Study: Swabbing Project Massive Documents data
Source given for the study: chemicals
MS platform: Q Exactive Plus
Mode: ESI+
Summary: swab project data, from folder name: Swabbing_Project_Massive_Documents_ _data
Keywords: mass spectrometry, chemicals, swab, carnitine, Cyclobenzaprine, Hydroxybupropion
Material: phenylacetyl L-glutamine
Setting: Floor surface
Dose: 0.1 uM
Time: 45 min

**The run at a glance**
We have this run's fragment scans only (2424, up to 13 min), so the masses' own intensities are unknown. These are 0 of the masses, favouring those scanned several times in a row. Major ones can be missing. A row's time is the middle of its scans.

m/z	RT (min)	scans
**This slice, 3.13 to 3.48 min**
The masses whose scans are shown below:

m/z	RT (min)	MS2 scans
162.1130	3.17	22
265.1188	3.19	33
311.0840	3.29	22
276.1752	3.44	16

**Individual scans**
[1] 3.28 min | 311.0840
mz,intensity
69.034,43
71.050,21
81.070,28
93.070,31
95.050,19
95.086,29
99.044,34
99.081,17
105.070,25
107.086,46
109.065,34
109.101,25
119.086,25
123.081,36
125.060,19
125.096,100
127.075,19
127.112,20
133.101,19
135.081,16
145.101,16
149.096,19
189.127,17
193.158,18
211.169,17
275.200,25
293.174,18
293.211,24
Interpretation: Small ions: 145.101 C11H13+, 119.086 C9H11+, 109.101 C8H13+, 107.086 C8H11+, 105.070 C8H9+, 95.086 C7H11+, 93.070 C7H9+, 81.070 C6H9+, 71.050 C4H7O+, 69.034 C4H5O+. Candidate ion formulas, none certain: C18H16O3P+ 0.41; C19H16ClO2+ 0.39. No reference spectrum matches.

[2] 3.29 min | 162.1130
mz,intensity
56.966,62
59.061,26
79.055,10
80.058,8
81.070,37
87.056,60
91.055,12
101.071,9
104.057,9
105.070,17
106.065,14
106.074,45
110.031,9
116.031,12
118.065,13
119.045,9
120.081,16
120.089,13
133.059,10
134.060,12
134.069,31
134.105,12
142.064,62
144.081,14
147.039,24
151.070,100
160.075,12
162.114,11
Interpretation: Tentative composition C7H16NO3+. Some main peaks are unassigned, so the spectrum may be mixed.

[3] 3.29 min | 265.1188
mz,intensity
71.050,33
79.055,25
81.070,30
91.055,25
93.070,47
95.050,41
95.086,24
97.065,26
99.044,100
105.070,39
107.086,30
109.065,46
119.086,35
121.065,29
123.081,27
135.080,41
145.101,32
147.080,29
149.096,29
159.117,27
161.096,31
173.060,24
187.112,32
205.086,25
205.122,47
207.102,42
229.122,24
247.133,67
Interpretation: Likely Phenylacetylglutamine, NC(=O)CCC(NC(=O)Cc1ccccc1)C(=O)O (C13H16N2O4, [M+H]+). (p = 0.75). Likely class: Carboxylic acids and derivatives. A better scan would help confirm this.
Chance of each structure for C13H16N2O4 [M+H]+: Phenylacetylglutamine, NC(=O)CCC(NC(=O)Cc1ccccc1)C(=O)O, p=0.75 | not listed, p=0.25
Peaks: 71.050 C4H7O+ | 79.055 C6H7+ (*c1ccccc1) | 81.070 C6H9+ | 91.055 C7H7+ benzyl/tropylium | 93.070 C7H9+ (*Cc1ccccc1) | 95.050 C6H7O+ | 95.086 C7H11+ | 97.065 C6H9O+ | 99.044 C5H7O2+ | 105.070 C8H9+ | 107.086 C8H11+ | 109.065 C7H9O+ | 119.086 C9H11+ | 121.065 C8H9O+ (*C(=O)Cc1ccccc1) | 135.080 C9H11O+ | 145.101 C11H13+ | 147.080 C10H11O+ | 149.096 C10H13O+ | 159.117 C12H15+ | 161.096 C11H13O+ | 173.060 C11H9O2+ (C2H8N2O2 lost) | 205.086 C12H13O3+ (CH4N2O lost) | 207.102 C12H15O3+ (CH2N2O lost)

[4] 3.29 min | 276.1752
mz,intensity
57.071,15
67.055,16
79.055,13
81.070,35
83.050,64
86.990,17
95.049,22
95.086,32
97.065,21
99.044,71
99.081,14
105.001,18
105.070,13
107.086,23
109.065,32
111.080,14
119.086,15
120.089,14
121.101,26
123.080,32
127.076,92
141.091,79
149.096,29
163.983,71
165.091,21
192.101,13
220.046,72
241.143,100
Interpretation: Tentative composition C20H22N+. The call may need more than this one scan. Some main peaks are unassigned, so the spectrum may be mixed.

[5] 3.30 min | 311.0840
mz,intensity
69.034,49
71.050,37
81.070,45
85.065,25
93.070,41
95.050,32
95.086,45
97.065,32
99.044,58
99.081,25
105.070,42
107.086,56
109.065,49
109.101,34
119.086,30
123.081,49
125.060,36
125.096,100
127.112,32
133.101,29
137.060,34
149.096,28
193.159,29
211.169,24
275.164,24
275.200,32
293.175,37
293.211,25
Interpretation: Small ions: 119.086 C9H11+, 109.101 C8H13+, 107.086 C8H11+, 105.070 C8H9+, 95.086 C7H11+, 93.070 C7H9+, 85.065 C5H9O+, 81.070 C6H9+, 71.050 C4H7O+, 69.034 C4H5O+. Candidate ion formulas, none certain: C18H16O3P+ 0.41; C19H16ClO2+ 0.39. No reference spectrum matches.

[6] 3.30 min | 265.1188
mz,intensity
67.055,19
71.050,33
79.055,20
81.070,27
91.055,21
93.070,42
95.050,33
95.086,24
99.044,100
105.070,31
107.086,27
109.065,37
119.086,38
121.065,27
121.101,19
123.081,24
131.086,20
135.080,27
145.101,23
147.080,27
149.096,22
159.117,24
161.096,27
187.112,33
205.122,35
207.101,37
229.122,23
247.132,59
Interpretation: Likely Phenylacetylglutamine, NC(=O)CCC(NC(=O)Cc1ccccc1)C(=O)O (C13H16N2O4, [M+H]+). (p = 0.75). Likely class: Carboxylic acids and derivatives. A better scan would help confirm this.
Chance of each structure for C13H16N2O4 [M+H]+: Phenylacetylglutamine, NC(=O)CCC(NC(=O)Cc1ccccc1)C(=O)O, p=0.75 | not listed, p=0.25
Peaks: 67.055 C5H7+ | 71.050 C4H7O+ | 79.055 C6H7+ (*c1ccccc1) | 81.070 C6H9+ | 91.055 C7H7+ benzyl/tropylium | 93.070 C7H9+ (*Cc1ccccc1) | 95.050 C6H7O+ | 95.086 C7H11+ | 99.044 C5H7O2+ | 105.070 C8H9+ | 107.086 C8H11+ | 109.065 C7H9O+ | 119.086 C9H11+ | 121.065 C8H9O+ (*C(=O)Cc1ccccc1) | 121.101 C9H13+ | 131.086 C10H11+ | 135.080 C9H11O+ | 145.101 C11H13+ | 147.080 C10H11O+ | 149.096 C10H13O+ | 159.117 C12H15+ | 161.096 C11H13O+ | 207.101 C12H15O3+ (CH2N2O lost)

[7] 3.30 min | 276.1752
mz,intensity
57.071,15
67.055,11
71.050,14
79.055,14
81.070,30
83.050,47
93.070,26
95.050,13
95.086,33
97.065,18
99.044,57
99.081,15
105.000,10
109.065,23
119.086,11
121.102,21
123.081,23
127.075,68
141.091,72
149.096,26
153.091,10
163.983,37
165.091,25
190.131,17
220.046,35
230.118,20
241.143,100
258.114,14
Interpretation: Small ions: 119.086 C9H11+, 95.086 C7H11+, 93.070 C7H9+, 83.050 C5H7O+, 81.070 C6H9+, 79.055 C6H7+, 71.050 C4H7O+, 67.055 C5H7+, 57.071 C4H9+. No formula scored well. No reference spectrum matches.

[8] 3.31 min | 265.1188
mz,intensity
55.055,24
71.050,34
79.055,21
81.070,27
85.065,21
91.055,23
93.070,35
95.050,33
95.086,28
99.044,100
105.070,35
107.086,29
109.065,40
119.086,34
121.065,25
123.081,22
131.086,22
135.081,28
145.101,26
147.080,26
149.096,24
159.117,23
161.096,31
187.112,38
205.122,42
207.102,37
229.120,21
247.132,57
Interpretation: Likely Phenylacetylglutamine, NC(=O)CCC(NC(=O)Cc1ccccc1)C(=O)O (C13H16N2O4, [M+H]+). (p = 0.75). Likely class: Carboxylic acids and derivatives. A better scan would help confirm this.
Chance of each structure for C13H16N2O4 [M+H]+: Phenylacetylglutamine, NC(=O)CCC(NC(=O)Cc1ccccc1)C(=O)O, p=0.75 | not listed, p=0.25
Peaks: 55.055 C4H7+ | 71.050 C4H7O+ | 79.055 C6H7+ (*c1ccccc1) | 81.070 C6H9+ | 85.065 C5H9O+ | 91.055 C7H7+ benzyl/tropylium | 93.070 C7H9+ (*Cc1ccccc1) | 95.050 C6H7O+ | 95.086 C7H11+ | 99.044 C5H7O2+ | 105.070 C8H9+ | 107.086 C8H11+ | 109.065 C7H9O+ | 119.086 C9H11+ | 121.065 C8H9O+ (*C(=O)Cc1ccccc1) | 131.086 C10H11+ | 135.081 C9H11O+ | 145.101 C11H13+ | 147.080 C10H11O+ | 149.096 C10H13O+ | 159.117 C12H15+ | 161.096 C11H13O+ | 207.102 C12H15O3+ (CH2N2O lost)

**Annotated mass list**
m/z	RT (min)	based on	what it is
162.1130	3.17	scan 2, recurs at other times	tentatively C7H16NO3+ (the spectrum may be mixed) (perhaps background, or a peak's tail)
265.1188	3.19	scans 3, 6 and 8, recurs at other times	likely Phenylacetylglutamine, C13H16N2O4 [M+H]+ (perhaps background, or a peak's tail)
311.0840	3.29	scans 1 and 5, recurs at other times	unknown (perhaps background, or a peak's tail)
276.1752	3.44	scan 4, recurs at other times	tentatively C20H22N+ (the spectrum may be mixed) (perhaps background, or a peak's tail)